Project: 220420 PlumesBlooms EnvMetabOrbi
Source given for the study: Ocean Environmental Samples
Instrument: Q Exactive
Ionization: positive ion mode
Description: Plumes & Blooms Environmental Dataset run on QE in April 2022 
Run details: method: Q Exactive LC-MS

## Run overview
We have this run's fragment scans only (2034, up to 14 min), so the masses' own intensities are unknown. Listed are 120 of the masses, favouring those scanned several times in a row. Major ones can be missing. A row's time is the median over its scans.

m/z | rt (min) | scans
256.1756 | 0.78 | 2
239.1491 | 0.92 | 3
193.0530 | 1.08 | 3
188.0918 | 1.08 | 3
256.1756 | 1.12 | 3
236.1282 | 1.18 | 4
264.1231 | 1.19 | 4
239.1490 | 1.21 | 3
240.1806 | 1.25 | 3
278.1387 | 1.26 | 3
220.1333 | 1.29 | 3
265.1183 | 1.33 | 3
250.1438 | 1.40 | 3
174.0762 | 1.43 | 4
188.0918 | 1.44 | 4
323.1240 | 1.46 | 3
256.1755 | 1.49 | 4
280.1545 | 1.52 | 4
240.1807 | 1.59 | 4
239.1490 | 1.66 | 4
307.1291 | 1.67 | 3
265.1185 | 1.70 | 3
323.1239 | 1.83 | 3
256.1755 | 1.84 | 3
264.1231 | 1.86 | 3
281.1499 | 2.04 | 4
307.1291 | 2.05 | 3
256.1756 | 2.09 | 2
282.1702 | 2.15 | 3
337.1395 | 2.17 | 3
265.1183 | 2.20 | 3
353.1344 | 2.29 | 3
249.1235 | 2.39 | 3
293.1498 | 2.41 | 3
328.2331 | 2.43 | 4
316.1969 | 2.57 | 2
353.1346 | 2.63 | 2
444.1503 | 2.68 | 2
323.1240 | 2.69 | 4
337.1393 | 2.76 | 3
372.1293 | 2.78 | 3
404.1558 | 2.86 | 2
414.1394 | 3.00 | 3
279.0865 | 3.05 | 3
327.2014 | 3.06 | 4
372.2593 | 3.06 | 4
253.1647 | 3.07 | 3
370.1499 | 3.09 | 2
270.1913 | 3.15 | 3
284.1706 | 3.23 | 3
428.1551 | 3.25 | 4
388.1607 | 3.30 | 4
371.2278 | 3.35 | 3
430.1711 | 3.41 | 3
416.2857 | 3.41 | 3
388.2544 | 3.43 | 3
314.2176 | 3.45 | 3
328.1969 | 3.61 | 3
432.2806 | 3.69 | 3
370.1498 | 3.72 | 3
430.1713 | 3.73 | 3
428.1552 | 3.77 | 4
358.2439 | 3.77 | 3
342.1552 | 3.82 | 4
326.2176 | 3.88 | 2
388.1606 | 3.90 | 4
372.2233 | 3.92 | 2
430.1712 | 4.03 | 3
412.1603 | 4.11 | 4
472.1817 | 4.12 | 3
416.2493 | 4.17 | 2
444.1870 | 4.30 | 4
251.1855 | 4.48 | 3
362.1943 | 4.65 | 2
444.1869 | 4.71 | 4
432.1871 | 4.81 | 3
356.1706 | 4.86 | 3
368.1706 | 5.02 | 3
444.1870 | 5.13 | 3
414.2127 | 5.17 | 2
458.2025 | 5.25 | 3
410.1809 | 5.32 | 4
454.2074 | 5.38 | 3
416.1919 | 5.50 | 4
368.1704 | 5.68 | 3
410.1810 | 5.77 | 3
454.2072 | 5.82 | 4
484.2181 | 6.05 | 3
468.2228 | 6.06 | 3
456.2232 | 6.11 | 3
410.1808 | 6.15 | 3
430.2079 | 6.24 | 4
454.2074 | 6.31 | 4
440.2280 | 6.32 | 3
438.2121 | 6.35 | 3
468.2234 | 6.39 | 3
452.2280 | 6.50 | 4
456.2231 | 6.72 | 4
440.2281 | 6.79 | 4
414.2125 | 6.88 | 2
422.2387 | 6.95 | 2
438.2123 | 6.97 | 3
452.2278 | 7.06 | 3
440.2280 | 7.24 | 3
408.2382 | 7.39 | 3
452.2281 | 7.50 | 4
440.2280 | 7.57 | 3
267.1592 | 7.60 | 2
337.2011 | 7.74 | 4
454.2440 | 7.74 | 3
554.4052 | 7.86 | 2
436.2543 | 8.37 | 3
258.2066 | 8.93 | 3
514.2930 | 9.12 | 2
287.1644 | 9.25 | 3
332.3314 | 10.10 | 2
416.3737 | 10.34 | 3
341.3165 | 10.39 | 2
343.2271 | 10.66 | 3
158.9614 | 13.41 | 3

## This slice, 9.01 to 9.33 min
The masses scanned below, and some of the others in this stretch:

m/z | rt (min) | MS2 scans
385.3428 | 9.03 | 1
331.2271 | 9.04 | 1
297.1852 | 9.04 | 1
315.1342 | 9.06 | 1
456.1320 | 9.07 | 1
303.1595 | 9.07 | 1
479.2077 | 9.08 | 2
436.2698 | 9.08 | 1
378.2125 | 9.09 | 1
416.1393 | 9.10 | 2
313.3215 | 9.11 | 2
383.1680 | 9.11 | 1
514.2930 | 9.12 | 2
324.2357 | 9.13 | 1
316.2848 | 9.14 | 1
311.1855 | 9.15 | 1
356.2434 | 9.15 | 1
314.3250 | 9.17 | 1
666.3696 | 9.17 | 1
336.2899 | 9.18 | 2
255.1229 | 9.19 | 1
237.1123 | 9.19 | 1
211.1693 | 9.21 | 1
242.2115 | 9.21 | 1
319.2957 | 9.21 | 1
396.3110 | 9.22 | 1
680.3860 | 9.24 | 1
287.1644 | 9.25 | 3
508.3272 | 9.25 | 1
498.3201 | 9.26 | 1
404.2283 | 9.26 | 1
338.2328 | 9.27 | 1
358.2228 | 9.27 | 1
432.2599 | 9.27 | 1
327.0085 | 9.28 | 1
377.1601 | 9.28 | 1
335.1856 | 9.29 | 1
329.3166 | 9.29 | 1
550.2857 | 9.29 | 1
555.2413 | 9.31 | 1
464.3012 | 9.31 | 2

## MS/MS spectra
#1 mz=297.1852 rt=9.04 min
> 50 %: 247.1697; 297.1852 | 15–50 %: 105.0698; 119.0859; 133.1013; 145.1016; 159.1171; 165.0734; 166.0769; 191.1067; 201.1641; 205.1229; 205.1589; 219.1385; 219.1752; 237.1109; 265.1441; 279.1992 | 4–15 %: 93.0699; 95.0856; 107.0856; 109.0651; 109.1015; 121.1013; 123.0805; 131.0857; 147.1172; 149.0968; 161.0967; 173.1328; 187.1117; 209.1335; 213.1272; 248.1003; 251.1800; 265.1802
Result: The ion is C20H25O2+. Confidence 1.00.
Assigned peaks: 93.0699 C7H9+; 95.0856 C7H11+; 105.0698 C8H9+; 107.0856 C8H11+; 109.0651 C7H9O+; 109.1015 C8H13+; 119.0859 C9H11+; 121.1013 C9H13+; 123.0805 C8H11O+; 131.0857 C10H11+; 133.1013 C10H13+; 145.1016 C11H13+; 147.1172 C11H15+; 149.0968 C10H13O+; 159.1171 C12H15+; 161.0967 C11H13O+; 173.1328 C13H17+; 187.1117 C13H15O+; 191.1067 C12H15O2+; 201.1641 C15H21+ loss of C5H4O2; 205.1229 C13H17O2+ loss of C7H8; 205.1589 C14H21O+ loss of C6H4O; 209.1335 C16H17+ loss of C4H8O2; 213.1272 C15H17O+ loss of C5H8O; 219.1385 C14H19O2+ loss of C6H6; 247.1697 C16H23O2+ loss of C4H2; 251.1800 C19H23+ loss of CH2O2; 297.1852 C20H25O2+ precursor

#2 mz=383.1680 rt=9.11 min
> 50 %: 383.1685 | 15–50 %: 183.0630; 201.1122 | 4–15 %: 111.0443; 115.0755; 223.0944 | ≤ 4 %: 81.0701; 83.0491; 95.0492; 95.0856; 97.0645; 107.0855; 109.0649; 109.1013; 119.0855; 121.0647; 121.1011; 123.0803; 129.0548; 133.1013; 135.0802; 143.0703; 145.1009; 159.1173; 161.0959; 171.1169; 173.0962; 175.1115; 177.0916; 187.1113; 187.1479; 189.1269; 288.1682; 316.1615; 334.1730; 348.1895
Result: Likely formula C17H28O8 ([M+Na]+, ion C17H28NaO8+). Confidence 0.94.
Assigned peaks: 81.0701 C6H9+; 83.0491 C5H7O+; 95.0492 C6H7O+; 95.0856 C7H11+; 97.0645 C6H9O+; 107.0855 C8H11+; 109.0649 C7H9O+; 109.1013 C8H13+; 111.0443 C6H7O2+; 115.0755 C6H11O2+; 119.0855 C9H11+; 121.0647 C8H9O+; 121.1011 C9H13+; 123.0803 C8H11O+; 129.0548 C6H9O3+; 133.1013 C10H13+; 135.0802 C9H11O+; 143.0703 C7H11O3+; 145.1009 C11H13+; 159.1173 C12H15+; 161.0959 C11H13O+; 171.1169 C13H15+; 173.0962 C12H13O+; 175.1115 C12H15O+; 177.0916 C11H13O2+; 183.0630 C7H12NaO4+; 187.1113 C13H15O+; 187.1479 C14H19+; 189.1269 C13H17O+; 201.1122 C10H17O4+; 223.0944 C10H16NaO4+; 383.1685 C17H28NaO8+ precursor

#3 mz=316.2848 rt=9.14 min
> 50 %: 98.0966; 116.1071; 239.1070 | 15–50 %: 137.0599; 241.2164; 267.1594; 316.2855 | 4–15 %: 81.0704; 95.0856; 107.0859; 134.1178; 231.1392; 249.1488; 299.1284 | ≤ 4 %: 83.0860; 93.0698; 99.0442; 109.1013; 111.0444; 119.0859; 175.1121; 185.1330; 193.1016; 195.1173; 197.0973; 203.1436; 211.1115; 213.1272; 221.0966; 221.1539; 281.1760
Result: Likely formula C18H37NO3 ([M+H]+, ion C18H38NO3+). Confidence 0.98. Class: Fatty Acyls.
Assigned peaks: 81.0704 C6H9+; 95.0856 C7H11+; 98.0966 C6H12N+; 107.0859 C8H11+; 116.1071 C6H14NO+; 134.1178 C6H16NO2+; 241.2164 C15H29O2+ loss of C3H9NO; 316.2855 C18H38NO3+ precursor

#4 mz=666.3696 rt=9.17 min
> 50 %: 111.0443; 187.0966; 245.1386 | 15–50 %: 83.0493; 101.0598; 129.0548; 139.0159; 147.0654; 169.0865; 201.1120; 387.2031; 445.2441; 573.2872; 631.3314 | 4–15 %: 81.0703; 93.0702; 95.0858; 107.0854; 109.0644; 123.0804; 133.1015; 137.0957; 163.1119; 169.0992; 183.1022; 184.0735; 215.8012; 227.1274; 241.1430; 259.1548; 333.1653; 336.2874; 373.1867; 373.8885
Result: Likely formula C31H52O14 ([M+NH4]+, ion C31H56NO14+). Confidence 0.93.
Assigned peaks: 81.0703 C6H9+; 83.0493 C5H7O+; 93.0702 C7H9+; 95.0858 C7H11+; 101.0598 C5H9O2+; 107.0854 C8H11+; 109.0644 C7H9O+; 111.0443 C6H7O2+; 123.0804 C8H11O+; 129.0548 C6H9O3+; 133.1015 C10H13+; 137.0957 C9H13O+; 147.0654 C6H11O4+; 163.1119 C11H15O+; 169.0865 C9H13O3+; 183.1022 C10H15O3+; 187.0966 C9H15O4+; 201.1120 C10H17O4+; 227.1274 C12H19O4+; 241.1430 C13H21O4+; 245.1386 C12H21O5+; 259.1548 C13H23O5+; 373.1867 C18H29O8+; 445.2441 C22H37O9+; 631.3314 C31H51O13+ loss of H2O + NH3

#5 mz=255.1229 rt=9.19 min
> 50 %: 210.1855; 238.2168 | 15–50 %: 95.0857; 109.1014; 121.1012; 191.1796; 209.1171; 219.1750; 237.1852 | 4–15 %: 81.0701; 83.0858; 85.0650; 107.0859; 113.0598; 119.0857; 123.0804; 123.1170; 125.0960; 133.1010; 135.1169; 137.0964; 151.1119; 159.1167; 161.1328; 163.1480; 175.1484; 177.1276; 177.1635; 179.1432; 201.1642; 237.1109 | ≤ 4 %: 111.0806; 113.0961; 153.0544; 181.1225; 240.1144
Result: The ion is C13H19O5+. A better scan would help confirm this.

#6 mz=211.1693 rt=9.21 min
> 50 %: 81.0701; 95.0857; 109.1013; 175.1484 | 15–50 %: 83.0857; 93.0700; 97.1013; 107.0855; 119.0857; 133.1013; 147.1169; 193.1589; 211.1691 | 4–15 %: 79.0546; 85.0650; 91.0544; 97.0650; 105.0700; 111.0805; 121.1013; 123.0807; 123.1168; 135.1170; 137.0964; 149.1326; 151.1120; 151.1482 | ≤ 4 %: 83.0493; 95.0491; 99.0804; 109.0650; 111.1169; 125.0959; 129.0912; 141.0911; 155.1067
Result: Likely the lipid FA 13:1;O (C13H24O3, [M+H-H2O]+). Confidence 0.72.
Assigned peaks: 79.0546 C6H7+; 81.0701 C6H9+; 83.0857 C6H11+; 85.0650 C5H9O+; 91.0544 C7H7+; 93.0700 C7H9+; 95.0857 C7H11+; 97.0650 C6H9O+; 97.1013 C7H13+; 105.0700 C8H9+; 107.0855 C8H11+; 109.1013 C8H13+; 111.0805 C7H11O+; 121.1013 C9H13+ loss of C4H10O2; 123.0807 C8H11O+ loss of C5H12O; 123.1168 C9H15+ loss of C4H8O2; 133.1013 C10H13+; 135.1170 C10H15+ loss of C3H8O2; 137.0964 C9H13O+ loss of C4H10O; 147.1169 C11H15+; 149.1326 C11H17+ loss of C2H6O2; 151.1120 C10H15O+ loss of C3H8O; 151.1482 C11H19+ loss of C2H4O2; 175.1484 C13H19+ loss of 2 H2O; 193.1589 C13H21O+ loss of H2O; 211.1691 C13H23O2+ precursor

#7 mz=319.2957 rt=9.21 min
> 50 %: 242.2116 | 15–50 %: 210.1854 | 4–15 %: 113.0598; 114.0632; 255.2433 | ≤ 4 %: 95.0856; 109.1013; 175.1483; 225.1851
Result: Tentative composition C17H39N2O3+. This ion alone may not settle the call. Confidence 0.70.
Assigned peaks: 113.0598 C6H9O2+; 242.2116 C14H28NO2+; 255.2433 C15H31N2O+

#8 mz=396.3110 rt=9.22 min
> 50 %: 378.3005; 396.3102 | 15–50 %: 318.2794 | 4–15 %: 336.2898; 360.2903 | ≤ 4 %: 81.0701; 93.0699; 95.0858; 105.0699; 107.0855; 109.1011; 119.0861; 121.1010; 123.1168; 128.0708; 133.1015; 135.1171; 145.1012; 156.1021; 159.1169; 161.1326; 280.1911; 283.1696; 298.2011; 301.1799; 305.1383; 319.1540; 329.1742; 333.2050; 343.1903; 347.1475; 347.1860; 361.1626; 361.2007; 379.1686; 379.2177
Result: The ion is C23H42NO4+. Confidence 1.00.
Assigned peaks: 81.0701 C6H9+; 95.0858 C7H11+; 121.1010 C9H13+; 128.0708 C6H10NO2+; 298.2011 C16H28NO4+ loss of C7H14; 318.2794 C21H36NO+ loss of C2H6O3; 336.2898 C21H38NO2+ loss of C2H4O2; 360.2903 C23H38NO2+ loss of 2 H2O; 378.3005 C23H40NO3+ loss of H2O; 396.3102 C23H42NO4+ precursor

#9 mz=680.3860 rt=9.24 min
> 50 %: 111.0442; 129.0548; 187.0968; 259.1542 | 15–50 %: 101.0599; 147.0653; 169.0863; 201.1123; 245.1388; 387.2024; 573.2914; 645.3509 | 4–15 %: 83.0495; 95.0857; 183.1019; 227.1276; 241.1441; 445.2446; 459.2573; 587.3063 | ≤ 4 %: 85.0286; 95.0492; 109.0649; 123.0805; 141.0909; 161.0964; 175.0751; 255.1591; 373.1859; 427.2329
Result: Likely formula C32H54O14 ([M+NH4]+, ion C32H58NO14+). Confidence 0.95.
Assigned peaks: 83.0495 C5H7O+; 95.0857 C7H11+; 101.0599 C5H9O2+; 111.0442 C6H7O2+; 129.0548 C6H9O3+; 147.0653 C6H11O4+; 169.0863 C9H13O3+; 183.1019 C10H15O3+; 187.0968 C9H15O4+; 201.1123 C10H17O4+; 227.1276 C12H19O4+; 241.1441 C13H21O4+; 245.1388 C12H21O5+; 259.1542 C13H23O5+; 387.2024 C19H31O8+; 445.2446 C22H37O9+; 587.3063 C29H47O12+; 645.3509 C32H53O13+ loss of H2O + NH3

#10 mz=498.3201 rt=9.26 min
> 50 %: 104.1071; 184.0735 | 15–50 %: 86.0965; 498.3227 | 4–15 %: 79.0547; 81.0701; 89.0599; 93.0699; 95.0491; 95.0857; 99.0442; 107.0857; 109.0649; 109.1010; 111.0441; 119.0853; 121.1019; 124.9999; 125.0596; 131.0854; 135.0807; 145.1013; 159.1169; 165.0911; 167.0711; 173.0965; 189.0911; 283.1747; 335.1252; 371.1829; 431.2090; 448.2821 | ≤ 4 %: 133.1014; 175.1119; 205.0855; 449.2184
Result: Tentatively the lipid LPC 15:0;O (C23H48NO8P, [M+H]+). Confidence 0.82.
Assigned peaks: 79.0547 C6H7+; 81.0701 C6H9+; 86.0965 C5H12N+; 89.0599 C4H9O2+; 93.0699 C7H9+; 95.0491 C6H7O+; 95.0857 C7H11+; 99.0442 C5H7O2+; 104.1071 C5H14NO+; 107.0857 C8H11+; 109.0649 C7H9O+; 109.1010 C8H13+; 111.0441 C6H7O2+; 119.0853 C9H11+; 121.1019 C9H13+; 124.9999 C2H6O4P+; 125.0596 C7H9O2+; 131.0854 C10H11+; 135.0807 C9H11O+; 145.1013 C11H13+; 159.1169 C12H15+; 165.0911 C10H13O2+; 167.0711 C9H11O3+; 173.0965 C12H13O+; 184.0735 C5H15NO4P+; 189.0911 C12H13O2+; 371.1829 C15H32O8P+; 448.2821 C22H43NO6P+; 498.3227 C23H49NO8P+ precursor

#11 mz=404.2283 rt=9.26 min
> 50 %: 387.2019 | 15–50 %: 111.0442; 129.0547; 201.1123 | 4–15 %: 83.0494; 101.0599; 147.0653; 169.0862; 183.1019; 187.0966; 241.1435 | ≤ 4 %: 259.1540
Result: Likely formula C19H30O8 ([M+NH4]+, ion C19H34NO8+). Confidence 0.98.
Assigned peaks: 83.0494 C5H7O+; 101.0599 C5H9O2+; 111.0442 C6H7O2+; 129.0547 C6H9O3+; 147.0653 C6H11O4+; 169.0862 C9H13O3+; 183.1019 C10H15O3+; 187.0966 C9H15O4+; 201.1123 C10H17O4+; 241.1435 C13H21O4+; 387.2019 C19H31O8+ loss of NH3

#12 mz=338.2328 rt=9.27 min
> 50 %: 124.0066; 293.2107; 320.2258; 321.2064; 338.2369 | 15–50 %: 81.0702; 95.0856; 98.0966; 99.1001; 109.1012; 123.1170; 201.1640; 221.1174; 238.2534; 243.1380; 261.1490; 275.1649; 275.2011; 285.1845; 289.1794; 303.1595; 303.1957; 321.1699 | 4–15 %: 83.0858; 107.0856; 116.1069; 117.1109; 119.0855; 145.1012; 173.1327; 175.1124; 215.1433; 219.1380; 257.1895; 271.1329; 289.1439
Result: Losses from the precursor: NH3 to 321.2064, H2O + NH3 to 303.1957, CH3NO to 293.2107. Fragments with one fitting formula: 173.1327 C13H17+, 145.1012 C11H13+, 123.1170 C9H15+, 119.0855 C9H11+, 116.1069 C6H14NO+, 109.1012 C8H13+, 107.0856 C8H11+, 98.0966 C6H12N+, 95.0856 C7H11+, 83.0858 C6H11+, 81.0702 C6H9+.

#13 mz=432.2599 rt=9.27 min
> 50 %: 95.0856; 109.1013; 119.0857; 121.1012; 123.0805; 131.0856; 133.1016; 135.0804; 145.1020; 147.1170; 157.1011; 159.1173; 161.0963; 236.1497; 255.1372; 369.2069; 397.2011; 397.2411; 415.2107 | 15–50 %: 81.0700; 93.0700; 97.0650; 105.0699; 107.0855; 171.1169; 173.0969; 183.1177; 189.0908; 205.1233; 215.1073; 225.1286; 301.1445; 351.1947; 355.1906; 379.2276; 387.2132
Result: Tentative composition C21H38NO8+. The call may need more than this one scan. Confidence 0.54.
Assigned peaks: 81.0700 C6H9+; 93.0700 C7H9+; 95.0856 C7H11+; 97.0650 C6H9O+; 105.0699 C8H9+; 107.0855 C8H11+; 109.1013 C8H13+; 119.0857 C9H11+; 121.1012 C9H13+; 123.0805 C8H11O+; 131.0856 C10H11+; 133.1016 C10H13+; 135.0804 C9H11O+; 145.1020 C11H13+; 147.1170 C11H15+; 157.1011 C12H13+; 159.1173 C12H15+; 161.0963 C11H13O+; 171.1169 C13H15+; 173.0969 C12H13O+; 183.1177 C14H15+; 189.0908 C12H13O2+; 205.1233 C13H17O2+; 215.1073 C14H15O2+; 225.1286 C16H17O+; 236.1497 C10H22NO5+; 301.1445 C18H21O4+

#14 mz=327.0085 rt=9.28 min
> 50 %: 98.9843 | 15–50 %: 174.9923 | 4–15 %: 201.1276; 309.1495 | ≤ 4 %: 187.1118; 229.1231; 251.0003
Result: Tentative composition C9H19Cl3O4P+. Confidence 0.80.
Candidates for C9H18Cl3O4P [M+H]+, with the chance of each: Tris(2-chloropropyl) phosphate, CC(Cl)COP(=O)(OCC(C)Cl)OCC(C)Cl (0.37); Tris(1-chloro-2-propyl)phosphate, CC(CCl)OP(=O)(OC(C)CCl)OC(C)CCl (0.17); bis(1-chloropropan-2-yl) 2-chloropropyl phosphate, CC(Cl)COP(=O)(OC(C)CCl)OC(C)CCl (0.06); 1-chloropropan-2-yl bis(2-chloropropyl) phosphate, CC(Cl)COP(=O)(OCC(C)Cl)OC(C)CCl (0.04); Tris(3-chloropropyl) phosphate, O=P(OCCCCl)(OCCCCl)OCCCCl (0.04); other (0.32)

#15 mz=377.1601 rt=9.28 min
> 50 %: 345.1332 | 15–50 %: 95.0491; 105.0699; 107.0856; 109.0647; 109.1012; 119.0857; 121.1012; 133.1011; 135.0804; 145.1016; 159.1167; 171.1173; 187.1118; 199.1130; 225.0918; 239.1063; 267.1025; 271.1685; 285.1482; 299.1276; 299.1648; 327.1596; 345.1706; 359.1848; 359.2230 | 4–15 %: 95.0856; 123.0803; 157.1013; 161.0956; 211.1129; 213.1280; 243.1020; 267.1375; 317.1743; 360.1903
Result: Likely formula C20H24O7 ([M+H]+, ion C20H25O7+). Confidence 0.80.
Assigned peaks: 95.0491 C6H7O+; 95.0856 C7H11+; 105.0699 C8H9+; 107.0856 C8H11+; 109.0647 C7H9O+; 109.1012 C8H13+; 119.0857 C9H11+; 121.1012 C9H13+; 123.0803 C8H11O+; 133.1011 C10H13+; 135.0804 C9H11O+; 145.1016 C11H13+; 157.1013 C12H13+; 159.1167 C12H15+; 161.0956 C11H13O+; 171.1173 C13H15+; 187.1118 C13H15O+; 199.1130 C14H15O+; 211.1129 C15H15O+; 213.1280 C15H17O+; 225.0918 C15H13O2+; 239.1063 C16H15O2+; 243.1020 C15H15O3+; 267.1025 C17H15O3+; 267.1375 C18H19O2+; 285.1482 C18H21O3+ loss of C2H4O4; 299.1276 C18H19O4+ loss of C2H6O3; 299.1648 C19H23O3+ loss of CH2O4; 345.1332 C19H21O6+ loss of CH4O
Candidates for C20H24O7 [M+H]+, with the chance of each: COC(=O)C(C)C1OC(=O)C=C2C1CC1OC(=O)C3(C)C4OC4CC2(C)C13 (0.18); COC(=O)C(C)C1OC(=O)C=C2C1CC1OC(=O)C3(C)CC4OC4C2(C)C13 (0.08); other (0.74)

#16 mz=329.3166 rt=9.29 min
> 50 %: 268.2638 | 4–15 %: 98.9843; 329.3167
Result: [M+H]+ of C19H40N2O2; a weak lead is N,N-dimethyl-3-(tetradecanoylamino)propan-1-amine oxide, CCCCCCCCCCCCCC(=O)NCCC[N+](C)(C)[O-] or something close to it. Confidence 0.57. Class: Fatty Acyls.
Assigned peaks: 268.2638 C17H34NO+ loss of C2H7NO; 329.3167 C19H41N2O2+ precursor

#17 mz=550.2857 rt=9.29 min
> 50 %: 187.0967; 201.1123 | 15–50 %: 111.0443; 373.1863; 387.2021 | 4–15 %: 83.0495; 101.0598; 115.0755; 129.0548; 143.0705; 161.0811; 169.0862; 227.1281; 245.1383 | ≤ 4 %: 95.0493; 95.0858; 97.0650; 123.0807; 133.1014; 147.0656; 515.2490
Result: Likely formula C25H40O12 ([M+NH4]+, ion C25H44NO12+). Confidence 0.99. Class: Carboxylic acids and derivatives.
Assigned peaks: 83.0495 C5H7O+; 101.0598 C5H9O2+; 111.0443 C6H7O2+; 115.0755 C6H11O2+; 129.0548 C6H9O3+; 143.0705 C7H11O3+; 161.0811 C7H13O4+; 169.0862 C9H13O3+; 187.0967 C9H15O4+; 201.1123 C10H17O4+; 227.1281 C12H19O4+; 245.1383 C12H21O5+; 373.1863 C18H29O8+; 387.2021 C19H31O8+

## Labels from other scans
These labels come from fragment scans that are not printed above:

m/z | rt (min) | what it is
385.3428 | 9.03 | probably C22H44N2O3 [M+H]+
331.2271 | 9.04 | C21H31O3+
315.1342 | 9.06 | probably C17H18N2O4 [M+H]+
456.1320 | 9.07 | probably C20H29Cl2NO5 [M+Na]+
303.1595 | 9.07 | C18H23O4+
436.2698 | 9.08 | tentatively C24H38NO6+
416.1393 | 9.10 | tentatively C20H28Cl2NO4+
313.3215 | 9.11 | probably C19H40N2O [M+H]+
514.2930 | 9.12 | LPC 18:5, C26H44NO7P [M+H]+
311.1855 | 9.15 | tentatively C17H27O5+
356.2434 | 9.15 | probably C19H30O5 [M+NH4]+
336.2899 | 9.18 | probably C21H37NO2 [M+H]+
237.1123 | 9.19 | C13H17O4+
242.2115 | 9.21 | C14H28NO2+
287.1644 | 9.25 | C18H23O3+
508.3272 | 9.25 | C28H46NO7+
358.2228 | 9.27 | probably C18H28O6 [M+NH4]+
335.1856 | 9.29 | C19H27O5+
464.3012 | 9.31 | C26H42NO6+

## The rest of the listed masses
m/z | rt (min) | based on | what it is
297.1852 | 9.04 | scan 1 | C20H25O2+
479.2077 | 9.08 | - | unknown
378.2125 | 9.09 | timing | probably [M+NH4]+ of the molecule that gives 383.1680 (C17H28O8)
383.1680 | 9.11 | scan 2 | probably C17H28O8 [M+Na]+
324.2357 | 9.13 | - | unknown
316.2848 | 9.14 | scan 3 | probably C18H37NO3 [M+H]+
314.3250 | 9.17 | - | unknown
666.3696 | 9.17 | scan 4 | probably C31H52O14 [M+NH4]+
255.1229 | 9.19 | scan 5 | probably C13H19O5+
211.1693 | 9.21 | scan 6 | likely FA 13:1;O, C13H24O3 [M+H-H2O]+
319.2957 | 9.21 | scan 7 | tentatively C17H39N2O3+
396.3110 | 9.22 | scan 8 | C23H42NO4+
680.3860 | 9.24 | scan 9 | probably C32H54O14 [M+NH4]+
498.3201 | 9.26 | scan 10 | tentatively LPC 15:0;O, C23H48NO8P [M+H]+
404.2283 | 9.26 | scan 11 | probably C19H30O8 [M+NH4]+
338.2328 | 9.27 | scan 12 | unknown
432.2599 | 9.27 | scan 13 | tentatively C21H38NO8+
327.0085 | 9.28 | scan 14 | tentatively C9H19Cl3O4P+
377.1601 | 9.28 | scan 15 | probably C20H24O7 [M+H]+
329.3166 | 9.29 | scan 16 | tentatively N,N-dimethyl-3-(tetradecanoylamino)propan-1-amine oxide or an isomer, C19H40N2O2 [M+H]+, usually a lab contaminant
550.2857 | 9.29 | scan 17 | probably C25H40O12 [M+NH4]+
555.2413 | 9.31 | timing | probably [M+Na]+ of the molecule that gives 550.2857 (C25H40O12)

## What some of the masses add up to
- At 9.11 min, 2 masses probably come from one molecule, C17H28O8: 383.1680 [M+Na]+ and 378.2125 [M+NH4]+.
- At 9.29 min, 2 masses probably come from one molecule, C25H40O12: 550.2857 [M+NH4]+ and 555.2413 [M+Na]+.